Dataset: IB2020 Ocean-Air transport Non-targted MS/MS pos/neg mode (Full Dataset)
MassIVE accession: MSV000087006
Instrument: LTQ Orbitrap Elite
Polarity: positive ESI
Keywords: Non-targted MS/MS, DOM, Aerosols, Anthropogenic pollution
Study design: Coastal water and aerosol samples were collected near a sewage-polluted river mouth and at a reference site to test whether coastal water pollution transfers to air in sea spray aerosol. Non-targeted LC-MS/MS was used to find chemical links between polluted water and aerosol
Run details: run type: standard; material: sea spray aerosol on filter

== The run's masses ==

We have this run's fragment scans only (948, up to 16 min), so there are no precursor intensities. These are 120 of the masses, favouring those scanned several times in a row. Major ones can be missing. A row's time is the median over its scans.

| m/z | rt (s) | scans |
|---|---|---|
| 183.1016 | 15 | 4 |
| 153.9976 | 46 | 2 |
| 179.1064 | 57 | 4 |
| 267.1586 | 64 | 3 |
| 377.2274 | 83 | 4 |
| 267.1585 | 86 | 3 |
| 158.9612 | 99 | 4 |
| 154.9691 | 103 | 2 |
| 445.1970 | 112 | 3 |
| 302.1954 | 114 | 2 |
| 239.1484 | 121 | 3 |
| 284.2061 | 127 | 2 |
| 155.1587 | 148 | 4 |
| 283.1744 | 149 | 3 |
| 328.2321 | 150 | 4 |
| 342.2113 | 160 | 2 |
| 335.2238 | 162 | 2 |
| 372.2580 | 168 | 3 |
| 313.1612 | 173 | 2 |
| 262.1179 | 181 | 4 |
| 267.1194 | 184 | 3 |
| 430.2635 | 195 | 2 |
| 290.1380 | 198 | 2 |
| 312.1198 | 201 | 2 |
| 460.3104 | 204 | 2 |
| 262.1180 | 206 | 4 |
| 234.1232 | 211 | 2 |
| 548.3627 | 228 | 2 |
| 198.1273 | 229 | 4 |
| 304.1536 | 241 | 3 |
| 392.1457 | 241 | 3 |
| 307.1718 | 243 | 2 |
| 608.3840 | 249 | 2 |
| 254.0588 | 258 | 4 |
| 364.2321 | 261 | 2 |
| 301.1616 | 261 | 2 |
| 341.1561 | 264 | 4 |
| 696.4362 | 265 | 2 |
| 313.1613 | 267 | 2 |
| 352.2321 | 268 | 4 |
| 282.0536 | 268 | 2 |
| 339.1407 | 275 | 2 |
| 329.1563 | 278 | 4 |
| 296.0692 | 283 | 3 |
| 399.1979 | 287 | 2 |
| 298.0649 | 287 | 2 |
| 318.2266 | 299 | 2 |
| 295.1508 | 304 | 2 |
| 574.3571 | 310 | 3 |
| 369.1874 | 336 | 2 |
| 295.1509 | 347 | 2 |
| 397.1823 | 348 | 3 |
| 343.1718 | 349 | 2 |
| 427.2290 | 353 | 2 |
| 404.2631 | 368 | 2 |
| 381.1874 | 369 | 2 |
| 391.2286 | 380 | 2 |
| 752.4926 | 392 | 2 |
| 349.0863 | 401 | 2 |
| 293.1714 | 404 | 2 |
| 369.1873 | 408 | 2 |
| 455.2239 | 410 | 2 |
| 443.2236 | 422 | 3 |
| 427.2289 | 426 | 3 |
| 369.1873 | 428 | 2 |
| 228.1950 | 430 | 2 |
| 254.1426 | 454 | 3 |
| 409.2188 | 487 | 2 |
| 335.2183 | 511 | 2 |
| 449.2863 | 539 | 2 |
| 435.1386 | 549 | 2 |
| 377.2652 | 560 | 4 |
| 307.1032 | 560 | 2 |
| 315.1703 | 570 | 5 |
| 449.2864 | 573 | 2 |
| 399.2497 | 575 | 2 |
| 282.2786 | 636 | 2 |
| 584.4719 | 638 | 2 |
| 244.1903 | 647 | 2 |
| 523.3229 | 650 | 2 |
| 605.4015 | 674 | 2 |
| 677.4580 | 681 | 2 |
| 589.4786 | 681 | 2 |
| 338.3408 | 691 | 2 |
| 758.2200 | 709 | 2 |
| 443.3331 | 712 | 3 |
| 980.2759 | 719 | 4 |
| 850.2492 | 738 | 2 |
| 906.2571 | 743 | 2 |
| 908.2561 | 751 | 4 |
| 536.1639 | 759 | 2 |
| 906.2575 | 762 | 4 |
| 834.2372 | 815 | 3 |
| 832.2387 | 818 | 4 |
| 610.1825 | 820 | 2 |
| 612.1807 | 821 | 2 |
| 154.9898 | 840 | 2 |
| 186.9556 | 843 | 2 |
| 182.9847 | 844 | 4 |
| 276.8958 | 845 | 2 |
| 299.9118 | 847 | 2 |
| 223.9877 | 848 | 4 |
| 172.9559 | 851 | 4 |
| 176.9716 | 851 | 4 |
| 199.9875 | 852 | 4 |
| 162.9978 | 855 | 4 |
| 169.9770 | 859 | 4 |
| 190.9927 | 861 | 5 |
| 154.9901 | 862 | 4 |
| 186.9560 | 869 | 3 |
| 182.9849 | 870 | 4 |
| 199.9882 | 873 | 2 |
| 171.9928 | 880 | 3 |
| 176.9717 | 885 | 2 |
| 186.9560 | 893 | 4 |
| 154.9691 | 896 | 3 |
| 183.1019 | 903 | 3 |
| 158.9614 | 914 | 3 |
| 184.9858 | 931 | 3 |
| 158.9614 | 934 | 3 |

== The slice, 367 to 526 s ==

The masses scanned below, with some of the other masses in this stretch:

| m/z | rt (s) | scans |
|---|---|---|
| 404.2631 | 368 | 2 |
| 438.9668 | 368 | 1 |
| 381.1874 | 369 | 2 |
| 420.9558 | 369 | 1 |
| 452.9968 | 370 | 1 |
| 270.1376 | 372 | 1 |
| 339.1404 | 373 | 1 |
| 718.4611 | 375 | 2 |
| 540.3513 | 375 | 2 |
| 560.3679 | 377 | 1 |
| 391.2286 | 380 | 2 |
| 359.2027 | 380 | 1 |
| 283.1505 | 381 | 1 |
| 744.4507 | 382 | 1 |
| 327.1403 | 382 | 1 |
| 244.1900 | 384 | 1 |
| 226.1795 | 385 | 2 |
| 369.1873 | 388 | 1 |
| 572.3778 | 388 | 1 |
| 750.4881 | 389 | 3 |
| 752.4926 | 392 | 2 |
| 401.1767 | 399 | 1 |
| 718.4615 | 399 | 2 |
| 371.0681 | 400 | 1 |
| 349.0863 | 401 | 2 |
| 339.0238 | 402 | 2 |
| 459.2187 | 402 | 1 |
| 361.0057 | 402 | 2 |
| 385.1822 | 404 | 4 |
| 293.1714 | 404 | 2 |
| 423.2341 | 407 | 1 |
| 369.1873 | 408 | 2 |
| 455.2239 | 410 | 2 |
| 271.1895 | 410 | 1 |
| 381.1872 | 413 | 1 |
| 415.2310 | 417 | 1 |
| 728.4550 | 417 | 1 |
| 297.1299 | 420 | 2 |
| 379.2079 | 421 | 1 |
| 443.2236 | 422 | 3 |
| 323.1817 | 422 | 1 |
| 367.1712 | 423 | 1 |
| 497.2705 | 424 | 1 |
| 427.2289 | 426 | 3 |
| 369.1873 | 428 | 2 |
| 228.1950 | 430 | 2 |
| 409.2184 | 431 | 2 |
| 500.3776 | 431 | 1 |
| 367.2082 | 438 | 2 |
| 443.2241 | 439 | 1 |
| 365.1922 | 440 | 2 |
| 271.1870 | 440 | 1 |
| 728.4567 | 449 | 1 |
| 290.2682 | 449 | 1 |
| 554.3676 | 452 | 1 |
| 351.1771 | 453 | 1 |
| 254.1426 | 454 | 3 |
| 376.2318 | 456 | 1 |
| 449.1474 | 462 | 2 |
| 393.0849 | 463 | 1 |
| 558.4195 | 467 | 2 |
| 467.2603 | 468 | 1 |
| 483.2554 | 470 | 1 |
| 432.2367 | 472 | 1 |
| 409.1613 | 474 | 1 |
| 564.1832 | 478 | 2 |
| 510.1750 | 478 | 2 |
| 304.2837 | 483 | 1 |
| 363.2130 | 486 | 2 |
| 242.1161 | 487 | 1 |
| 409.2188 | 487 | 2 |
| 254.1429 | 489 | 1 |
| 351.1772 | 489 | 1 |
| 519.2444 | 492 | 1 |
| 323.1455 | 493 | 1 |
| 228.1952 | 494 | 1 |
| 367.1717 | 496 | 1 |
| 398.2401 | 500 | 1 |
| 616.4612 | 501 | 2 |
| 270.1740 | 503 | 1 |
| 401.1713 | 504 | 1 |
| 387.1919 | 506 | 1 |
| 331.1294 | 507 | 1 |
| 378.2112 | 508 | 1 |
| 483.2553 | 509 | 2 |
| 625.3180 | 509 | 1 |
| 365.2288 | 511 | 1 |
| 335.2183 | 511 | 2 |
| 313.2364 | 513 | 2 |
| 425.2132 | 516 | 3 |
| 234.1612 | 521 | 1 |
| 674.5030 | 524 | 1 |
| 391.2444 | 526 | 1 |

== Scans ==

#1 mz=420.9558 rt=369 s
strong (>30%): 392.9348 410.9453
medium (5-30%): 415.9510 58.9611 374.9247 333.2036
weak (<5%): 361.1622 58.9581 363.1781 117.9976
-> Reads as inorganic or metal-containing ion.

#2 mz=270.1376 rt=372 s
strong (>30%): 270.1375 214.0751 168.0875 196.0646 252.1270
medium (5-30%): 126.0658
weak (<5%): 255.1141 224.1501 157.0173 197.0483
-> Ion C11H20N5OS+, likely [M+H]+ of C11H19N5OS; structure open. Class: Triazines.
Peak formulas, by exact mass:
- 270.1375: C11H20N5OS+ precursor
- 252.1270: C11H18N5S+ loss of H2O
- 224.1501: C10H18N5O+ loss of CH2S
- 214.0751: C7H12N5OS+ loss of C4H8
- 196.0646: C7H10N5S+ loss of C4H10O
- 168.0875: C6H10N5O+
- 126.0658: C5H8N3O+
Possible structures for C11H19N5OS [M+H]+ (probability):
- 49% CS(=O)c1nc(NC2CC2)nc(NC(C)(C)C)n1
- 51% not listed

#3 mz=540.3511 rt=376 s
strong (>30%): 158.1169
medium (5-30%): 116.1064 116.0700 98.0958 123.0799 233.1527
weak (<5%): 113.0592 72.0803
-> Composition C29H50NO8+; not identified further. Class: Organooxygen compounds.
Peak formulas, by exact mass:
- 233.1527: C15H21O2+
- 158.1169: C8H16NO2+
- 123.0799: C8H11O+
- 116.1064: C6H14NO+
- 116.0700: C5H10NO2+
- 113.0592: C6H9O2+
- 98.0958: C6H12N+

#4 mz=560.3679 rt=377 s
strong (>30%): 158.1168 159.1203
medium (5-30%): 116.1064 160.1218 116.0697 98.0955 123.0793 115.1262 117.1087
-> Low-mass fragments fit 158.1168 C8H16NO2+, 116.1064 C6H14NO+.

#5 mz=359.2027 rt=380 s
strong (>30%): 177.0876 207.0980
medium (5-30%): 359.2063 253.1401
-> Composition C14H27N6O5+; not identified further.
Peak formulas, by exact mass:
- 359.2063: C14H27N6O5+ precursor
- 253.1401: C10H17N6O2+
- 177.0876: C7H9N6+

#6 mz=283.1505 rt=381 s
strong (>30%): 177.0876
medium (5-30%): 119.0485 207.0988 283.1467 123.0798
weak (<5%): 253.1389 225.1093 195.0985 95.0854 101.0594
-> Ion formula probably C13H24NaO5+. Another ion of the same compound would help confirm this.
Peak formulas, by exact mass:
- 207.0988: C10H16NaO3+ loss of C3H8O2
- 177.0876: C9H14NaO2+
- 123.0798: C8H11O+
- 119.0485: C8H7O+

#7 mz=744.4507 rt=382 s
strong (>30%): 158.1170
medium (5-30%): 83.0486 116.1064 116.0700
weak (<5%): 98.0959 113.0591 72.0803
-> Composition C38H66NO13+; not identified further. Class: Organooxygen compounds.
Peak formulas, by exact mass:
- 158.1170: C8H16NO2+
- 116.1064: C6H14NO+
- 116.0700: C5H10NO2+
- 98.0959: C6H12N+
- 83.0486: C5H7O+

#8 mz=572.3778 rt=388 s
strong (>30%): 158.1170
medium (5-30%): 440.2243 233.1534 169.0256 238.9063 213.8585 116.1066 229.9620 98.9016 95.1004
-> Ion formula probably C30H54NO9+.
Peak formulas, by exact mass:
- 233.1534: C15H21O2+
- 158.1170: C8H16NO2+
- 116.1066: C6H14NO+
Possible structures for C30H53NO9 [M+H]+ (probability):
- 26% CCC1OC(=O)C(C)C(O)C(C)C(OC2OC(C)CC(N(C)C)C2O)C(C)(OC)CC(C)C(=O)C(C)=CC1(C)O
- 74% not listed

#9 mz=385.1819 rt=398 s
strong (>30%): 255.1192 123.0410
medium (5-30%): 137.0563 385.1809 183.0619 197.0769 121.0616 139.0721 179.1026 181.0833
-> Ion formula probably C17H30NaO8+.
Peak formulas, by exact mass:
- 385.1809: C17H30NaO8+ precursor
- 255.1192: C11H20NaO5+
- 197.0769: C8H14NaO4+
- 183.0619: C7H12NaO4+
- 181.0833: C8H14NaO3+
- 179.1026: C9H16NaO2+
- 139.0721: C6H12NaO2+
- 137.0563: C6H10NaO2+
- 123.0410: C5H8NaO2+
- 121.0616: C6H10NaO+

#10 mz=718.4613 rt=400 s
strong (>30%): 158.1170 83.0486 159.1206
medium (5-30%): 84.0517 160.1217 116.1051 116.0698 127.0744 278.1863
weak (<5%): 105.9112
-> Ion formula probably C39H64N3O9+.
Peak formulas, by exact mass:
- 158.1170: C8H16NO2+
- 127.0744: C7H11O2+
- 116.0698: C5H10NO2+
- 83.0486: C5H7O+

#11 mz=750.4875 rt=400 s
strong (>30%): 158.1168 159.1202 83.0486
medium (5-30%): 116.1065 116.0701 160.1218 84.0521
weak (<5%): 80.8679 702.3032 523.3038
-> Ion formula probably C40H68N3O10+.
Peak formulas, by exact mass:
- 158.1168: C8H16NO2+
- 116.1065: C6H14NO+
- 116.0701: C5H10NO2+
- 83.0486: C5H7O+
Possible structures for C40H67N3O10 [M+H]+ (probability):
- 13% COC1(C)CC(OC2C(C)C(=O)N(C)C(Cc3ccccc3)C(=O)N(C)CC(C)CC(C)(O)C(OC3OC(C)CC(N(C)C)C3O)C2C)OC(C)C1O
- 87% not listed

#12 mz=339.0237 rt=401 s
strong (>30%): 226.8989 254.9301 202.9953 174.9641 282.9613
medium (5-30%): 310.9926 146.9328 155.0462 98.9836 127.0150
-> Ion formula probably C8H21O6P2S2+.
Peak formulas, by exact mass:
- 310.9926: C6H17O6P2S2+ loss of C2H4
- 282.9613: C4H13O6P2S2+ loss of C4H8
- 254.9301: C2H9O6P2S2+ loss of C6H12
- 226.8989: H5O6P2S2+
- 202.9953: C4H12O3PS2+
- 174.9641: C2H8O3PS2+
Possible structures for C8H20O6P2S2 [M+H]+ (probability):
- 36% CCOP(=O)(OCC)SSP(=O)(OCC)OCC
- 64% not listed

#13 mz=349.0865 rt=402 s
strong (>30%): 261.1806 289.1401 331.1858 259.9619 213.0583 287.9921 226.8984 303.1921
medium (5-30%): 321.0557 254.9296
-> Neutral losses: C2H4 to 321.0557.

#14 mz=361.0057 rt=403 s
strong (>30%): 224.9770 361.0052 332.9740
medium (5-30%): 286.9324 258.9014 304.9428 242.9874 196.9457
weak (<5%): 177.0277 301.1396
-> Reads as inorganic or metal-containing ion.

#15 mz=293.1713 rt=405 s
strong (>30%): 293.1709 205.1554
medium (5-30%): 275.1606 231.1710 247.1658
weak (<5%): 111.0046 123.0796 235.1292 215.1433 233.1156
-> Ion C15H26NaO4+, likely [M+Na]+ of C15H26O4; structure open.
Peak formulas, by exact mass:
- 293.1709: C15H26NaO4+ precursor
- 275.1606: C15H24NaO3+ loss of H2O
- 247.1658: C14H24NaO2+ loss of CH2O2
- 231.1710: C14H24NaO+ loss of CH2O3
- 205.1554: C12H22NaO+ loss of C3H4O3
- 123.0796: C8H11O+
- 111.0046: C3H4NaO3+

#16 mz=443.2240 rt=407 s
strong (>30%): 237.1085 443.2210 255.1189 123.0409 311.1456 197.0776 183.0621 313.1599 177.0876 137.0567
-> Ion formula probably C20H36NaO9+. Another ion of the same compound would help confirm this.
Peak formulas, by exact mass:
- 443.2210: C20H36NaO9+ precursor
- 311.1456: C14H24NaO6+
- 255.1189: C11H20NaO5+
- 237.1085: C11H18NaO4+
- 197.0776: C8H14NaO4+
- 183.0621: C7H12NaO4+
- 177.0876: C9H14NaO2+
- 137.0567: C6H10NaO2+
- 123.0409: C5H8NaO2+

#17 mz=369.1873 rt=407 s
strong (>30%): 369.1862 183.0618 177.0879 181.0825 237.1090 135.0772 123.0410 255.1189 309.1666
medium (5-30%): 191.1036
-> Ion C17H30NaO7+, likely [M+Na]+ of C17H30O7; structure open.
Peak formulas, by exact mass:
- 369.1862: C17H30NaO7+ precursor
- 309.1666: C15H26NaO5+ loss of C2H4O2
- 255.1189: C11H20NaO5+
- 237.1090: C11H18NaO4+
- 191.1036: C10H16NaO2+
- 183.0618: C7H12NaO4+
- 181.0825: C8H14NaO3+
- 177.0879: C9H14NaO2+
- 135.0772: C7H12NaO+
- 123.0410: C5H8NaO2+

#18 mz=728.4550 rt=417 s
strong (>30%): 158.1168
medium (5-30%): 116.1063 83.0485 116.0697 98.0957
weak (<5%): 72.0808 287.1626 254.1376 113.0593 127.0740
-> Composition C38H66NO12+; not identified further.
Peak formulas, by exact mass:
- 158.1168: C8H16NO2+
- 116.1063: C6H14NO+
- 116.0697: C5H10NO2+
- 98.0957: C6H12N+
- 83.0485: C5H7O+

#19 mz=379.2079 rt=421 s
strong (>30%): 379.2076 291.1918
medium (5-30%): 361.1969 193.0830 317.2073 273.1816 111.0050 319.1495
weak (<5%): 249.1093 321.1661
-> Ion C19H32NaO6+, likely [M+Na]+ of C19H32O6; structure open.
Peak formulas, by exact mass:
- 379.2076: C19H32NaO6+ precursor
- 361.1969: C19H30NaO5+ loss of H2O
- 321.1661: C16H26NaO5+ loss of C3H6O
- 319.1495: C16H24NaO5+ loss of C3H8O
- 317.2073: C18H30NaO3+ loss of CH2O3
- 291.1918: C16H28NaO3+ loss of C3H4O3
- 273.1816: C16H26NaO2+
- 249.1093: C12H18NaO4+
- 193.0830: C9H14NaO3+
- 111.0050: C3H4NaO3+
Possible structures for C19H32O6 [M+Na]+ (probability):
- 14% CC1CCCC2(C)OC2CCOC(=O)CC(O)C(C)C(=O)C(C)C1O
- 9% CC1CCCC2OC2CCOC(=O)CC(O)C(C)(C)C(=O)C(C)C1O
- 8% Octalactin A, CC(C)C(O)CC1OC1(C)C(=O)C(C)C1CCC(C)C(O)CC(=O)O1
- 3% CCC1OC(=O)CC(O)C(C)C(O)C(C)CC(C)C(=O)C=CC1(C)O (in silico)
- 66% not listed

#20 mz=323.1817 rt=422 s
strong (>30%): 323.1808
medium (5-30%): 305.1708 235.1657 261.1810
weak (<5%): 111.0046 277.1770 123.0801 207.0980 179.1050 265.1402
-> Ion C16H28NaO5+, likely [M+Na]+ of C16H28O5; structure open.
Peak formulas, by exact mass:
- 323.1808: C16H28NaO5+ precursor
- 305.1708: C16H26NaO4+ loss of H2O
- 277.1770: C15H26NaO3+ loss of CH2O2
- 265.1402: C13H22NaO4+ loss of C3H6O
- 261.1810: C15H26NaO2+ loss of CH2O3
- 235.1657: C13H24NaO2+ loss of C3H4O3
- 207.0980: C10H16NaO3+
- 179.1050: C11H15O2+
- 123.0801: C8H11O+
- 111.0046: C3H4NaO3+

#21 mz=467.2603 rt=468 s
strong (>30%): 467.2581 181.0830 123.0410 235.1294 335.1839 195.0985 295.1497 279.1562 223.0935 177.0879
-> Ion C23H40NaO8+, likely [M+Na]+ of C23H40O8; structure open.
Peak formulas, by exact mass:
- 467.2581: C23H40NaO8+ precursor
- 295.1497: C14H24NaO5+
- 279.1562: C14H24NaO4+
- 235.1294: C12H20NaO3+
- 223.0935: C10H16NaO4+
- 195.0985: C9H16NaO3+
- 181.0830: C8H14NaO3+
- 177.0879: C9H14NaO2+
- 123.0410: C5H8NaO2+

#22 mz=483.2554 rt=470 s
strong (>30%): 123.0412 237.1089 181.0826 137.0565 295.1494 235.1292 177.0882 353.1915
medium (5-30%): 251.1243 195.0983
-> Ion formula probably C23H40NaO9+. A better scan would help confirm this.
Peak formulas, by exact mass:
- 353.1915: C17H30NaO6+
- 251.1243: C12H20NaO4+
- 237.1089: C11H18NaO4+
- 235.1292: C12H20NaO3+
- 195.0983: C9H16NaO3+
- 181.0826: C8H14NaO3+
- 177.0882: C9H14NaO2+
- 137.0565: C6H10NaO2+
- 123.0412: C5H8NaO2+

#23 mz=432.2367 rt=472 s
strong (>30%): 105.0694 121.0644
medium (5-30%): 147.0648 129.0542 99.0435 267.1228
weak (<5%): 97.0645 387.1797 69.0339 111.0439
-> Ion formula probably C24H34NO6+.
Peak formulas, by exact mass:
- 147.0648: C6H11O4+
- 129.0542: C6H9O3+
- 121.0644: C8H9O+
- 105.0694: C8H9+
- 99.0435: C5H7O2+

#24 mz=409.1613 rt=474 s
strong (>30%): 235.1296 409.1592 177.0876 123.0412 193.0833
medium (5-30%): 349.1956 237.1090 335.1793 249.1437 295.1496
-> Ion formula probably C22H26NaO6+.
Peak formulas, by exact mass:
- 409.1592: C22H26NaO6+ precursor
- 237.1090: C11H18NaO4+
- 235.1296: C12H20NaO3+
- 193.0833: C9H14NaO3+
- 177.0876: C9H14NaO2+
- 123.0412: C5H8NaO2+

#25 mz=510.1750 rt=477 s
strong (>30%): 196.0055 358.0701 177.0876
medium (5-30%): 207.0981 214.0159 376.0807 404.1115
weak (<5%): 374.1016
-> Candidate ion formulas, none certain: C22H33NNaO9S+, score 0.32.

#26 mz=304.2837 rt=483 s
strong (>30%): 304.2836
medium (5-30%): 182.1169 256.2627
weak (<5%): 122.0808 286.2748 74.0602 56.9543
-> Ion formula probably C17H38NO3+. A better scan would help confirm this.

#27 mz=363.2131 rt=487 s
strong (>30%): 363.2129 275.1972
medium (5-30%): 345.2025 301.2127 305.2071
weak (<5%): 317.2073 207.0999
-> Ion C19H32NaO5+, likely [M+Na]+ of C19H32O5; structure open.
Peak formulas, by exact mass:
- 363.2129: C19H32NaO5+ precursor
- 345.2025: C19H30NaO4+ loss of H2O
- 317.2073: C18H30NaO3+ loss of CH2O2
- 305.2071: C17H30NaO3+ loss of C2H2O2
- 301.2127: C18H30NaO2+ loss of CH2O3
- 275.1972: C16H28NaO2+ loss of C3H4O3

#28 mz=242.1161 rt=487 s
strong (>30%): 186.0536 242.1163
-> Neutral losses: C4H8 to 186.0536.

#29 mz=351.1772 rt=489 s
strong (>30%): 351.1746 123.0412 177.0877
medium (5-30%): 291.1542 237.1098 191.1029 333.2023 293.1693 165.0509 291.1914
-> Ion formula probably C17H28NaO6+. A better scan would help confirm this.
Peak formulas, by exact mass:
- 351.1746: C17H28NaO6+ precursor
- 237.1098: C11H18NaO4+
- 191.1029: C10H16NaO2+
- 177.0877: C9H14NaO2+
- 165.0509: C7H10NaO3+
- 123.0412: C5H8NaO2+

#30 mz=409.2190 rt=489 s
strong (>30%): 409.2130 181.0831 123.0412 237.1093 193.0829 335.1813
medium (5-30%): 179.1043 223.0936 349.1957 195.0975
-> Candidate ion formulas, none certain: C20H34NaO7+, score 0.11.

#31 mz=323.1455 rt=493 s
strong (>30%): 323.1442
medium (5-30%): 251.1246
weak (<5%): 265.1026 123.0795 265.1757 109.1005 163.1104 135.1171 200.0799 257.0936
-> Ion formula probably C15H24NaO6+. A better scan would help confirm this.
Peak formulas, by exact mass:
- 323.1442: C15H24NaO6+ precursor
- 251.1246: C12H20NaO4+ loss of C3H4O2
- 163.1104: C11H15O+
- 135.1171: C10H15+
- 123.0795: C8H11O+
- 109.1005: C8H13+
Possible structures for C15H24O6 [M+Na]+ (probability):
- 10% 2-[2-(2-prop-2-enoyloxypropoxy)propoxy]propyl prop-2-enoate, C=CC(=O)OCC(C)OCC(C)OCC(C)OC(=O)C=C
- 90% not listed

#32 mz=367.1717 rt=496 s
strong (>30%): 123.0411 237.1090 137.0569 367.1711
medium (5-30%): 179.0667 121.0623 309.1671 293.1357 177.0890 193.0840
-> Ion C17H28NaO7+, likely [M+Na]+ of C17H28O7; structure open.
Peak formulas, by exact mass:
- 367.1711: C17H28NaO7+ precursor
- 293.1357: C14H22NaO5+ loss of C3H6O2
- 237.1090: C11H18NaO4+
- 179.0667: C8H12NaO3+
- 137.0569: C6H10NaO2+
- 123.0411: C5H8NaO2+
- 121.0623: C6H10NaO+

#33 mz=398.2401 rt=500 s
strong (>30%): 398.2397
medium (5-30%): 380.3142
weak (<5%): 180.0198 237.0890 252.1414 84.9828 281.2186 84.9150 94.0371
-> Ion formula probably C21H33N3NaO3+. Another ion of the same compound would help confirm this.

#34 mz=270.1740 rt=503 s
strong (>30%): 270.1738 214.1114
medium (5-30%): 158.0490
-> Ion C12H24N5S+, likely [M+H]+ of C12H23N5S; structure open. Class: Triazines.
Peak formulas, by exact mass:
- 270.1738: C12H24N5S+ precursor
- 214.1114: C8H16N5S+ loss of C4H8
Possible structures for C12H23N5S [M+H]+ (probability):
- 45% CSc1nc(NC(C)(C)C)nc(NC(C)(C)C)n1
- 55% not listed

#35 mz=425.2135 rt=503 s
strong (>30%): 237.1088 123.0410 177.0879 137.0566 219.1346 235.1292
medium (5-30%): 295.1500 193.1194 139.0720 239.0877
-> Ion C20H34NaO8+, likely [M+Na]+ of C20H34O8; structure open.
Peak formulas, by exact mass:
- 295.1500: C14H24NaO5+
- 239.0877: C10H16NaO5+
- 237.1088: C11H18NaO4+
- 235.1292: C12H20NaO3+
- 219.1346: C12H20NaO2+
- 193.1194: C10H18NaO2+
- 177.0879: C9H14NaO2+
- 139.0720: C6H12NaO2+
- 137.0566: C6H10NaO2+
- 123.0410: C5H8NaO2+

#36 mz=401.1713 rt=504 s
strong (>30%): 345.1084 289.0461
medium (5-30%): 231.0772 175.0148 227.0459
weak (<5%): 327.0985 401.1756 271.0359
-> Ion formula probably C21H30KO5+. Another ion of the same compound would help confirm this.
Peak formulas, by exact mass:
- 401.1756: C21H30KO5+ precursor
- 345.1084: C17H22KO5+ loss of C4H8
- 327.0985: C17H20KO4+ loss of C4H10O
- 289.0461: C13H14KO5+
- 231.0772: C12H16KO2+
- 227.0459: C12H12KO2+
- 175.0148: C8H8KO2+

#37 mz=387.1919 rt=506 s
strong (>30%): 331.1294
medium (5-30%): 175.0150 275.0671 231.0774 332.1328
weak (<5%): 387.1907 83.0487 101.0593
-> Ion formula probably C21H27N2O5+. A better scan would help confirm this.

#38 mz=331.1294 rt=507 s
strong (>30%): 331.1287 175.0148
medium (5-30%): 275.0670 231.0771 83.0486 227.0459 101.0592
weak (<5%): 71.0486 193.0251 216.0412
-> Neutral losses: C4H8 to 275.0670. Candidate ion formulas, none certain: C15H24O6P+, score 0.75; C20H20NaO3+, score 0.17. The first would be C15H23O6P as [M+H]+. If C15H24O6P+: fragment formulas: 275.0670 C11H16O6P+, 231.0771 C10H16O4P+, 227.0459 C10H12O4P+, 193.0251 C6H10O5P+, 175.0148 C6H8O4P+, 101.0592 C5H9O2+, 83.0486 C5H7O+, 71.0486 C4H7O+.

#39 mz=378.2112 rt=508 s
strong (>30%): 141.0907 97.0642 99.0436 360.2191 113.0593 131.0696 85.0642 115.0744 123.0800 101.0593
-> Ion formula probably C17H32NO8+. A better scan would help confirm this.
Peak formulas, by exact mass:
- 141.0907: C8H13O2+
- 131.0696: C6H11O3+
- 123.0800: C8H11O+
- 115.0744: C6H11O2+
- 113.0593: C6H9O2+
- 101.0593: C5H9O2+
- 99.0436: C5H7O2+
- 97.0642: C6H9O+
- 85.0642: C5H9O+

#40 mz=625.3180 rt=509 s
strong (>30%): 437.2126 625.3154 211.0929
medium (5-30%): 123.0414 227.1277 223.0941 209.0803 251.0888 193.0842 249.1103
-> Ion formula probably C30H50NaO12+. A better scan would help confirm this.
Peak formulas, by exact mass:
- 625.3154: C30H50NaO12+ precursor
- 437.2126: C21H34NaO8+
- 251.0888: C11H16NaO5+
- 249.1103: C14H17O4+
- 227.1277: C12H19O4+
- 223.0941: C10H16NaO4+
- 211.0929: C9H16NaO4+
- 209.0803: C11H13O4+
- 123.0414: C5H8NaO2+

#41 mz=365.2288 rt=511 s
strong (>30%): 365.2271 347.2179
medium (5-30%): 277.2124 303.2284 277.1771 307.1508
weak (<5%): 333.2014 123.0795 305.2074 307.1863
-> Ion C19H34NaO5+, likely [M+Na]+ of C19H34O5; structure open.
Peak formulas, by exact mass:
- 365.2271: C19H34NaO5+ precursor
- 347.2179: C19H32NaO4+ loss of H2O
- 333.2014: C18H30NaO4+ loss of CH4O
- 307.1863: C16H28NaO4+ loss of C3H6O
- 307.1508: C15H24NaO5+ loss of C4H10
- 305.2074: C17H30NaO3+ loss of C2H4O2
- 303.2284: C18H32NaO2+ loss of CH2O3
- 277.2124: C16H30NaO2+ loss of C3H4O3
- 277.1771: C15H26NaO3+ loss of C4H8O2
- 123.0795: C8H11O+

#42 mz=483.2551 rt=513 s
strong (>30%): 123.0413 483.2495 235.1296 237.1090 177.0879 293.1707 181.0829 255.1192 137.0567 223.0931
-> No confident match or formula.

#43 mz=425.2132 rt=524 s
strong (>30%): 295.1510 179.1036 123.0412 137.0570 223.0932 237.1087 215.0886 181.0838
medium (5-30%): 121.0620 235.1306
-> Ion C20H34NaO8+, likely [M+Na]+ of C20H34O8; structure open. A better scan would help confirm this.
Peak formulas, by exact mass:
- 295.1510: C14H24NaO5+
- 237.1087: C11H18NaO4+
- 223.0932: C10H16NaO4+
- 215.0886: C8H16NaO5+
- 181.0838: C8H14NaO3+
- 179.1036: C9H16NaO2+
- 137.0570: C6H10NaO2+
- 123.0412: C5H8NaO2+
- 121.0620: C6H10NaO+

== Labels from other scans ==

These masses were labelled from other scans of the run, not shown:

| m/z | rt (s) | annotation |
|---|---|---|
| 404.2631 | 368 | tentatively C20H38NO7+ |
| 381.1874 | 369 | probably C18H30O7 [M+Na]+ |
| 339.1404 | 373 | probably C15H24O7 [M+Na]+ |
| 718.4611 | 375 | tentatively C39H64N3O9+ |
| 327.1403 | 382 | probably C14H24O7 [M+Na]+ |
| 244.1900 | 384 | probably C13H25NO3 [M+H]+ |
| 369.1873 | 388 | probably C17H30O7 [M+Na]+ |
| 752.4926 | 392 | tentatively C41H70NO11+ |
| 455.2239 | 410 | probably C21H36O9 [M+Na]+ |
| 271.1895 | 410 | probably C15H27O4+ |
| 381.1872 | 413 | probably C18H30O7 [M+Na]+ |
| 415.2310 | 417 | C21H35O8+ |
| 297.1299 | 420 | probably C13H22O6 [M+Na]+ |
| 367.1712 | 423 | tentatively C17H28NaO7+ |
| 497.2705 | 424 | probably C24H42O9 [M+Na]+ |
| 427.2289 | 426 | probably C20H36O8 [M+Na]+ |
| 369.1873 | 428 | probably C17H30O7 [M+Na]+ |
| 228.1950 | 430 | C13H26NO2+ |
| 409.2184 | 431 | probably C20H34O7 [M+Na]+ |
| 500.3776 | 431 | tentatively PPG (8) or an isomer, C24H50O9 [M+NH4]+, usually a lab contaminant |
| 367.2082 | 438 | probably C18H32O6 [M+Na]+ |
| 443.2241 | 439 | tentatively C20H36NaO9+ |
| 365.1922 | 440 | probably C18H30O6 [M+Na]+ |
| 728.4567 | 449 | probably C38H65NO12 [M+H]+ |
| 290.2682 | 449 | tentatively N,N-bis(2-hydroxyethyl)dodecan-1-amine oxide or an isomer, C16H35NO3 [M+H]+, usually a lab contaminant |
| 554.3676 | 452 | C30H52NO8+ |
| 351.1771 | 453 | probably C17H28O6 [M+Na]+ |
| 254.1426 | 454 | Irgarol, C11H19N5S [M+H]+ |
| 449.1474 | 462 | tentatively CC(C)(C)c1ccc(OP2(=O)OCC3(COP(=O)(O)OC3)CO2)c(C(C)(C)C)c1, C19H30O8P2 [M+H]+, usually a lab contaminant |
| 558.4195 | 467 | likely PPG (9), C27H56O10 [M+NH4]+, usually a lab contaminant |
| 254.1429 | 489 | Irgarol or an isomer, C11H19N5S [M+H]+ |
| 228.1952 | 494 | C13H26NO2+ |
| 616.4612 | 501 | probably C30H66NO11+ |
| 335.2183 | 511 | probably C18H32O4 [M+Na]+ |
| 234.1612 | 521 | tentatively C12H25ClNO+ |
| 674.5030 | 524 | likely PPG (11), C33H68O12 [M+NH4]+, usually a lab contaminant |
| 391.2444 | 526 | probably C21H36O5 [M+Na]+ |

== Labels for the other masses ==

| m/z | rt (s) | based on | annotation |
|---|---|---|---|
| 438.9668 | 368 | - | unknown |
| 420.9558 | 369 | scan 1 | probably an inorganic or metal-containing ion |
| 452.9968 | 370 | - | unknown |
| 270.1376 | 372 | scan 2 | probably C11H19N5OS [M+H]+ |
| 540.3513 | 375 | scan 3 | C29H50NO8+ |
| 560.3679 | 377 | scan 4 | unknown |
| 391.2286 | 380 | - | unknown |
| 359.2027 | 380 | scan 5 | C14H27N6O5+ |
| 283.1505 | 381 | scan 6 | tentatively C13H24NaO5+ |
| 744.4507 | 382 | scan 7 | C38H66NO13+ |
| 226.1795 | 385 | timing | probably [M+H-H2O]+ of the molecule that gives 244.1900 (C13H25NO3) |
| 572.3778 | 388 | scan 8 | tentatively C30H54NO9+ |
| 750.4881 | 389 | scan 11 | tentatively C40H68N3O10+ |
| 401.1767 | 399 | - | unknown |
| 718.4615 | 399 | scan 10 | tentatively C39H64N3O9+ |
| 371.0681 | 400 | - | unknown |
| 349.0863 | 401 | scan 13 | unknown |
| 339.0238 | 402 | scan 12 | tentatively C8H21O6P2S2+ |
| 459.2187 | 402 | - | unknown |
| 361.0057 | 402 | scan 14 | probably an inorganic or metal-containing ion |
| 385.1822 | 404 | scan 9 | tentatively C17H30NaO8+ |
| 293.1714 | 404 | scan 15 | probably C15H26O4 [M+Na]+ |
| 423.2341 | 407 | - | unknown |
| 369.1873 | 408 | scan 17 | probably C17H30O7 [M+Na]+ |
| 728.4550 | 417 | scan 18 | C38H66NO12+ |
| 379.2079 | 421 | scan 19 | probably C19H32O6 [M+Na]+ |
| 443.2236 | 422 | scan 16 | tentatively C20H36NaO9+ |
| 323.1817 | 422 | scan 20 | probably C16H28O5 [M+Na]+ |
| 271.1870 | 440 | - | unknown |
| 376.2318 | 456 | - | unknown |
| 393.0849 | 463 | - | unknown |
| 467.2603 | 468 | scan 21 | probably C23H40O8 [M+Na]+ |
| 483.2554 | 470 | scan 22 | tentatively C23H40NaO9+ |
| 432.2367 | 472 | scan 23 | tentatively C24H34NO6+ |
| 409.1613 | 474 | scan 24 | tentatively C22H26NaO6+ |
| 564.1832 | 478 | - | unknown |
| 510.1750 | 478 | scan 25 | unknown |
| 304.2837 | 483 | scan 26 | tentatively C17H38NO3+ |
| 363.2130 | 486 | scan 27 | probably C19H32O5 [M+Na]+ |
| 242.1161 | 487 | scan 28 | unknown |
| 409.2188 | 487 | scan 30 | unknown |
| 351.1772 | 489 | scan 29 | tentatively C17H28NaO6+ |
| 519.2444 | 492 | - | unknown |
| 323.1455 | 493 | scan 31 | tentatively C15H24NaO6+ |
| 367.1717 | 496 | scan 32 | probably C17H28O7 [M+Na]+ |
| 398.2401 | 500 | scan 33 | tentatively C21H33N3NaO3+ |
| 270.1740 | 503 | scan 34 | probably C12H23N5S [M+H]+ |
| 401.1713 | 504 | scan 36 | tentatively C21H30KO5+ |
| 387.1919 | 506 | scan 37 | tentatively C21H27N2O5+ |
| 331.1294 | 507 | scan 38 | unknown |
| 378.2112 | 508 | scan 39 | tentatively C17H32NO8+ |
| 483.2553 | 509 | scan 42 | unknown |
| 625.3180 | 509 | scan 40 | tentatively C30H50NaO12+ |
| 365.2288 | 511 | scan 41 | probably C19H34O5 [M+Na]+ |
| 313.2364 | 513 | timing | probably [M+H]+ of the molecule that gives 335.2183 (C18H32O4) |
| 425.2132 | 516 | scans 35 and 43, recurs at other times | probably C20H34O8 [M+Na]+ (perhaps background, or a peak's tail) |

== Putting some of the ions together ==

- At 384 s, 2 masses probably come from one molecule, C13H25NO3: 244.1900 [M+H]+ and 226.1795 [M+H-H2O]+.
- At 511 s, 2 masses probably come from one molecule, C18H32O4: 335.2183 [M+Na]+ and 313.2364 [M+H]+.